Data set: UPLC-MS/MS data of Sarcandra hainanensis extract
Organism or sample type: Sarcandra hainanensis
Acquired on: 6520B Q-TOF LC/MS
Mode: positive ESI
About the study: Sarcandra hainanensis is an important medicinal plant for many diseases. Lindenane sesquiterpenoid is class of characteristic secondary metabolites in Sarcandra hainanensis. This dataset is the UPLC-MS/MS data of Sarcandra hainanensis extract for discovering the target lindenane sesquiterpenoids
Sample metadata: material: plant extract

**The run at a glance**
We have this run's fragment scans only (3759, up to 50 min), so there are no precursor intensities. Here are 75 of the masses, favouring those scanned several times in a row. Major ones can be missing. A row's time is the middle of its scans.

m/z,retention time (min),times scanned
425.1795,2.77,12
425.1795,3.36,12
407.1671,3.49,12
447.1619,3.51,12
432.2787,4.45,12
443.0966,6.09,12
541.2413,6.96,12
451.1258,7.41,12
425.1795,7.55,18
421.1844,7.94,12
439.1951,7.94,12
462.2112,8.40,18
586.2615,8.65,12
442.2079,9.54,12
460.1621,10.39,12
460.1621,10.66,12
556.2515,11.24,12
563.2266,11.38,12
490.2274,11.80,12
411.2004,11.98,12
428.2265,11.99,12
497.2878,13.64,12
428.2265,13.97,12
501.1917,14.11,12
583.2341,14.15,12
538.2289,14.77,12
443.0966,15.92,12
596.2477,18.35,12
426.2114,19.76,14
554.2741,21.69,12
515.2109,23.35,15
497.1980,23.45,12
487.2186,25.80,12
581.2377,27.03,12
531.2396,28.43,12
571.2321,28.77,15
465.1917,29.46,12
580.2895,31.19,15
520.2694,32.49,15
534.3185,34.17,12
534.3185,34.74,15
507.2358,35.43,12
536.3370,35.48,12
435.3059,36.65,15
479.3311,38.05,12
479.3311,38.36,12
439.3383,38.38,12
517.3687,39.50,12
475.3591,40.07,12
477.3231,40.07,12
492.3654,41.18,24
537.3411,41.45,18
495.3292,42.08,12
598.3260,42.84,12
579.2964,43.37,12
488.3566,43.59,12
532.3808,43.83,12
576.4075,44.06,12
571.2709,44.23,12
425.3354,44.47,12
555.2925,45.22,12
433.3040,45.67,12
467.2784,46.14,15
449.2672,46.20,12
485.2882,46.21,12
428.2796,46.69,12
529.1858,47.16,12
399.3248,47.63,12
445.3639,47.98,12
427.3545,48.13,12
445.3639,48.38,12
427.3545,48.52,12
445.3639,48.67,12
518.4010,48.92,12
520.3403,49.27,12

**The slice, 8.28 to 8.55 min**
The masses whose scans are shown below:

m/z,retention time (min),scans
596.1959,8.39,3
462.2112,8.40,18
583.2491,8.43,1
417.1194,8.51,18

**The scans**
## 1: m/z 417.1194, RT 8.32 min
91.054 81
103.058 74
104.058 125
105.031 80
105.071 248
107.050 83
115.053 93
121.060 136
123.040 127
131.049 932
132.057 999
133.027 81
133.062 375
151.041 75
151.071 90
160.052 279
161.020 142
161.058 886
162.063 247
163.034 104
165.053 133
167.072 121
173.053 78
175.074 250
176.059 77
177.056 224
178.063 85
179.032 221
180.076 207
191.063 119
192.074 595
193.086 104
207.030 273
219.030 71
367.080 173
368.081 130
Tentatively Cleomiscosin C, COc1cc(C2Oc3c(OC)cc4ccc(=O)oc4c3OC2CO)cc(OC)c1O or a related isomer (C21H20O9, [M+H]+). Confidence 0.52.
Peak formulas, by exact mass:
  367.080 C20H15O7+
  193.086 C11H13O3+
  180.076 C10H12O3+•
  179.032 C9H7O4+
  175.074 C11H11O2+
  165.053 C9H9O3+
  161.058 C10H9O2+
  160.052 C10H8O2+•
  133.027 C8H5O2+
  132.057 C9H8O+•
  131.049 C9H7O+
  115.053 C9H7+
  105.071 C8H9+
  91.054 C7H7+
Ranked candidates for C21H20O9 [M+H]+:
  Cleomiscosin C, COc1cc(C2Oc3c(OC)cc4ccc(=O)oc4c3OC2CO)cc(OC)c1O (0.25)
  Clemiscosin D, COc1cc(C2Oc3c(c(OC)cc4ccc(=O)oc34)OC2CO)cc(OC)c1O (0.20)
  COc1cc2ccc(=O)oc2c2c1OC(CO)C(c1ccc(O)c(OC)c1OC)O2 (0.03)
  none of these (0.52)

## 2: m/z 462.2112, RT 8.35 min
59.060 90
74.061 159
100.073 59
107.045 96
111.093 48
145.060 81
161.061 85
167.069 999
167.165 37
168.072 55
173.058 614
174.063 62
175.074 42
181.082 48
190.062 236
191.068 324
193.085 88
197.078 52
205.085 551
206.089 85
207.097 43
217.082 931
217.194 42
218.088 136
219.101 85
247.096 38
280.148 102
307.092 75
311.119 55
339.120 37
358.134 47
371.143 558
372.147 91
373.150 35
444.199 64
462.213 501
Tentative composition C24H32NO8+. Confidence 0.64.
Peak formulas, by exact mass:
  462.213 C24H32NO8+ (precursor)
  444.199 C24H30NO7+
  219.101 C13H15O3+
  217.194 C16H25+
  205.085 C12H13O3+
  193.085 C11H13O3+
  191.068 C11H11O3+
  190.062 C11H10O3+•
  175.074 C11H11O2+
  173.058 C11H9O2+
  167.069 C9H11O3+
  74.061 C3H8NO+

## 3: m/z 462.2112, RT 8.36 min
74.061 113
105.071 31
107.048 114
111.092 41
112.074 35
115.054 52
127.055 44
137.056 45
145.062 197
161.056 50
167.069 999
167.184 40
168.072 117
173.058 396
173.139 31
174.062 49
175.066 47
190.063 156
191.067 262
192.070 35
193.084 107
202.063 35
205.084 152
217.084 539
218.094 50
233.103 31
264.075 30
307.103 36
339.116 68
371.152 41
Tentative composition C24H32NO8+. Confidence 0.64.
Peak formulas, by exact mass:
  218.094 C16H12N+
  217.084 C13H13O3+
  205.084 C12H13O3+
  193.084 C11H13O3+
  190.063 C14H8N+
  173.058 C11H9O2+
  167.069 C9H11O3+
  127.055 C10H7+
  115.054 C9H7+
  107.048 C7H7O+
  74.061 C3H8NO+

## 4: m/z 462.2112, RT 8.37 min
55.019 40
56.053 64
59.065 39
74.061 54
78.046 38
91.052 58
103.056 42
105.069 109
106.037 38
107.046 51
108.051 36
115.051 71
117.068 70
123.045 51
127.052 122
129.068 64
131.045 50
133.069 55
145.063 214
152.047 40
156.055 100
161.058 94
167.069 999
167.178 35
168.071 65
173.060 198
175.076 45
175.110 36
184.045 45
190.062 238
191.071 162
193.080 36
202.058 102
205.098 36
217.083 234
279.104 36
Low-mass fragments fit 105.069 C8H9+, 74.061 C3H8NO+.

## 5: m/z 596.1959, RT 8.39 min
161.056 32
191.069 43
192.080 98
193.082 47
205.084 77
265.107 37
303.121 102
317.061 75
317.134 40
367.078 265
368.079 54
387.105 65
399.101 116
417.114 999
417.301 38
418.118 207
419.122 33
Ion formula C27H34NO14+; adduct and structure open. Confidence 0.99.
Peak formulas, by exact mass:
  417.114 C21H21O9+
  399.101 C13H21NO13+•
  387.105 C20H19O8+
  303.121 C17H19O5+
  205.084 C12H13O3+
  192.080 C14H10N+
  191.069 C11H11O3+

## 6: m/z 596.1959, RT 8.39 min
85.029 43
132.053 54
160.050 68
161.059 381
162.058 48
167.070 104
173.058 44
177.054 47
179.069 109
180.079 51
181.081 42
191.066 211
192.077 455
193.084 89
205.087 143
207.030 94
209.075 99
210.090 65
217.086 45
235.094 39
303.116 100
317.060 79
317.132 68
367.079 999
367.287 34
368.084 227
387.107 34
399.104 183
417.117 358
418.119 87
Likely formula C27H30O14 ([M+NH4]+, ion C27H34NO14+). Confidence 0.75.
Peak formulas, by exact mass:
  417.117 C21H21O9+
  399.104 C21H19O8+
  317.132 C25H17+
  303.116 C24H15+
  217.086 C13H13O3+
  210.090 C14H12NO+
  205.087 C15H11N+•
  193.084 C11H13O3+
  192.077 C11H12O3+•
  180.079 C13H10N+
  179.069 C10H11O3+
  177.054 C10H9O3+
  173.058 C11H9O2+
  167.070 C9H11O3+
  161.059 C10H9O2+
  85.029 C4H5O2+

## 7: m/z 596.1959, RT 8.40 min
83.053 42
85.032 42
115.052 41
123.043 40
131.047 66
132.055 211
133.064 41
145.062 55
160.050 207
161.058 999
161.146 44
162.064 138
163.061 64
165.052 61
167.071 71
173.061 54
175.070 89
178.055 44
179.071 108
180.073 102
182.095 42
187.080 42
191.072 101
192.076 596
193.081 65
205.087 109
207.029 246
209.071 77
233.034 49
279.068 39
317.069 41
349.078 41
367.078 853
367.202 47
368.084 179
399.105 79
Likely formula C27H30O14 ([M+NH4]+, ion C27H34NO14+). This scan alone may not settle the call. Confidence 0.92.
Peak formulas, by exact mass:
  399.105 C21H19O8+
  317.069 C9H17O12+
  207.029 C10H7O5+
  205.087 C15H11N+•
  192.076 C11H12O3+•
  191.072 C14H9N+•
  182.095 C13H12N+
  179.071 C10H11O3+
  167.071 C9H11O3+
  161.058 C10H9O2+
  160.050 C10H8O2+•
  133.064 C9H9O+
  132.055 C9H8O+•

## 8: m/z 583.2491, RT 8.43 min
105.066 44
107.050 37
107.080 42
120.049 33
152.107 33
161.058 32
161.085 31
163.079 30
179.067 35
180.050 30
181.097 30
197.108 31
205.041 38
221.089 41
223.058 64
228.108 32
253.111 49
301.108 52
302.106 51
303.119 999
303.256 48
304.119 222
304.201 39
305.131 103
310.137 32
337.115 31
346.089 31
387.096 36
Tentative composition C30H40NaO10+. Confidence 0.54.
Peak formulas, by exact mass:
  305.131 C24H17+
  303.119 C15H20NaO5+

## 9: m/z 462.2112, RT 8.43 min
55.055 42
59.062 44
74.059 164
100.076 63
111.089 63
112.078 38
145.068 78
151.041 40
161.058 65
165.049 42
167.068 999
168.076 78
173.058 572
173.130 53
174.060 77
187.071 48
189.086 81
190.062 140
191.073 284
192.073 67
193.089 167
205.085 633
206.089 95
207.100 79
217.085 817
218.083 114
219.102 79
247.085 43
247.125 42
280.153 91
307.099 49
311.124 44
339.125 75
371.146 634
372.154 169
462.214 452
Tentative composition C24H32NO8+. Confidence 0.64.
Peak formulas, by exact mass:
  462.214 C24H32NO8+ (precursor)
  372.154 C21H24O6+•
  371.146 C21H23O6+
  311.124 C19H19O4+
  280.153 C15H22NO4+
  219.102 C13H15O3+
  217.085 C13H13O3+
  207.100 C12H15O3+
  205.085 C12H13O3+
  191.073 C14H9N+•
  190.062 C11H10O3+•
  173.058 C11H9O2+
  167.068 C9H11O3+
  161.058 C10H9O2+
  100.076 C5H10NO+
  74.059 C3H8NO+
  55.055 C4H7+

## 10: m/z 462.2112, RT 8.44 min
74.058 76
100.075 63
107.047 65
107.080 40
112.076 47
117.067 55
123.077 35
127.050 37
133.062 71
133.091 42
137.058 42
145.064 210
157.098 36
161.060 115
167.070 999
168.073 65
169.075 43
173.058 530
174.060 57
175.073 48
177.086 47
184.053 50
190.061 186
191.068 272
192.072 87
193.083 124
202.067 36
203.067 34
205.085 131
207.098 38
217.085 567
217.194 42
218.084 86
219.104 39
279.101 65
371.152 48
Tentative composition C24H32NO8+. Confidence 0.64.
Peak formulas, by exact mass:
  217.194 C16H25+
  217.085 C13H13O3+
  205.085 C12H13O3+
  191.068 C11H11O3+
  190.061 C11H10O3+•
  173.058 C11H9O2+
  167.070 C9H11O3+
  161.060 C10H9O2+
  145.064 C10H9O+
  137.058 C8H9O2+
  112.076 C6H10NO+
  100.075 C5H10NO+

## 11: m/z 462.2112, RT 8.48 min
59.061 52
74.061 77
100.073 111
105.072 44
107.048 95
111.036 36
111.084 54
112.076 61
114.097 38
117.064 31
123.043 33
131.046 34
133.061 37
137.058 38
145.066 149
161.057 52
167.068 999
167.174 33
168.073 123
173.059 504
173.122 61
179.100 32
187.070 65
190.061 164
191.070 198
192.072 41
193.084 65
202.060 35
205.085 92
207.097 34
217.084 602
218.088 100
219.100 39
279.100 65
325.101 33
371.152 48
Low-mass fragments fit 74.061 C3H8NO+, 59.061 C2H7N2+.

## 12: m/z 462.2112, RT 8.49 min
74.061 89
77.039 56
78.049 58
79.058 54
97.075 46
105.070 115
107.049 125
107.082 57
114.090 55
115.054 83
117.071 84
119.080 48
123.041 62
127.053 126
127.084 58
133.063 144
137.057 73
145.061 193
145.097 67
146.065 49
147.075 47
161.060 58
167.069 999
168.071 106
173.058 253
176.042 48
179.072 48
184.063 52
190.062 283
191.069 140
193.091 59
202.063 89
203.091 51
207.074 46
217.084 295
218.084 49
Low-mass fragments fit 115.054 C9H7+, 107.049 C7H7O+, 105.070 C8H9+, 77.039 C6H5+, 74.061 C3H8NO+.

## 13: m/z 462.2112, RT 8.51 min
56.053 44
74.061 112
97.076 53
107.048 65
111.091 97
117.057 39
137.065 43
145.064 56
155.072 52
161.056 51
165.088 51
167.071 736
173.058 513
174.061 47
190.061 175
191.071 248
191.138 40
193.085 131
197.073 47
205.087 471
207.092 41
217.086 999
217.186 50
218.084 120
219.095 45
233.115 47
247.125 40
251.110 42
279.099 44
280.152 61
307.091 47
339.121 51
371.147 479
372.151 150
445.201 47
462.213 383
Tentative composition C24H32NO8+. Confidence 0.64.
Peak formulas, by exact mass:
  462.213 C24H32NO8+ (precursor)
  371.147 C21H23O6+
  280.152 C15H22NO4+
  251.110 C10H19O7+
  233.115 C14H17O3+
  217.086 C13H13O3+
  205.087 C15H11N+•
  193.085 C11H13O3+
  191.071 C14H9N+•
  190.061 C11H10O3+•
  173.058 C11H9O2+
  167.071 C9H11O3+
  145.064 C10H9O+
  107.048 C7H7O+

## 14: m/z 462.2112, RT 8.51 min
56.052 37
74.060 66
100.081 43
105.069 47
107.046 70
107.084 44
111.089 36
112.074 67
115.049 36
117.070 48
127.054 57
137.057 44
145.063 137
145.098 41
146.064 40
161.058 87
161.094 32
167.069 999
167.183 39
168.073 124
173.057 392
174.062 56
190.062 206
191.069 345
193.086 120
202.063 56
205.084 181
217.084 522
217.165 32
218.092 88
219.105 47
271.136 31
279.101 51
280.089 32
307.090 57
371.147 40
Tentative composition C24H32NO8+. Confidence 0.64.
Peak formulas, by exact mass:
  217.084 C13H13O3+
  205.084 C12H13O3+
  202.063 C15H8N+
  193.086 C11H13O3+
  191.069 C11H11O3+
  190.062 C11H10O3+•
  167.069 C9H11O3+
  161.058 C10H9O2+
  145.063 C10H9O+
  127.054 C10H7+
  117.070 C9H9+
  112.074 C6H10NO+
  107.084 C8H11+
  105.069 C8H9+
  74.060 C3H8NO+

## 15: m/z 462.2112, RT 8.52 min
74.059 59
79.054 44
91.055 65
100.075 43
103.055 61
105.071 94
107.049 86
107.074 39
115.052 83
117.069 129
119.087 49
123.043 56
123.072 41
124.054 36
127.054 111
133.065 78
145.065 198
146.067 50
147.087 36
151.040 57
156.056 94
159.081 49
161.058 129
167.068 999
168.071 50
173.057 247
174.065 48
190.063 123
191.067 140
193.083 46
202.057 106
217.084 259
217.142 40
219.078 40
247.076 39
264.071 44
Low-mass fragments fit 127.054 C10H7+, 107.049 C7H7O+, 103.055 C8H7+, 74.059 C3H8NO+.

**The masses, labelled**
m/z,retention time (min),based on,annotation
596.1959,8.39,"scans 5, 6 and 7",probably C27H30O14 [M+NH4]+
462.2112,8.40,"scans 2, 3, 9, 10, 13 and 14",tentatively C24H32NO8+
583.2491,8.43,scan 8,tentatively C30H40NaO10+
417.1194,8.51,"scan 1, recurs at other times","tentatively Cleomiscosin C or an isomer, C21H20O9 [M+H]+ (perhaps background, or a peak's tail)"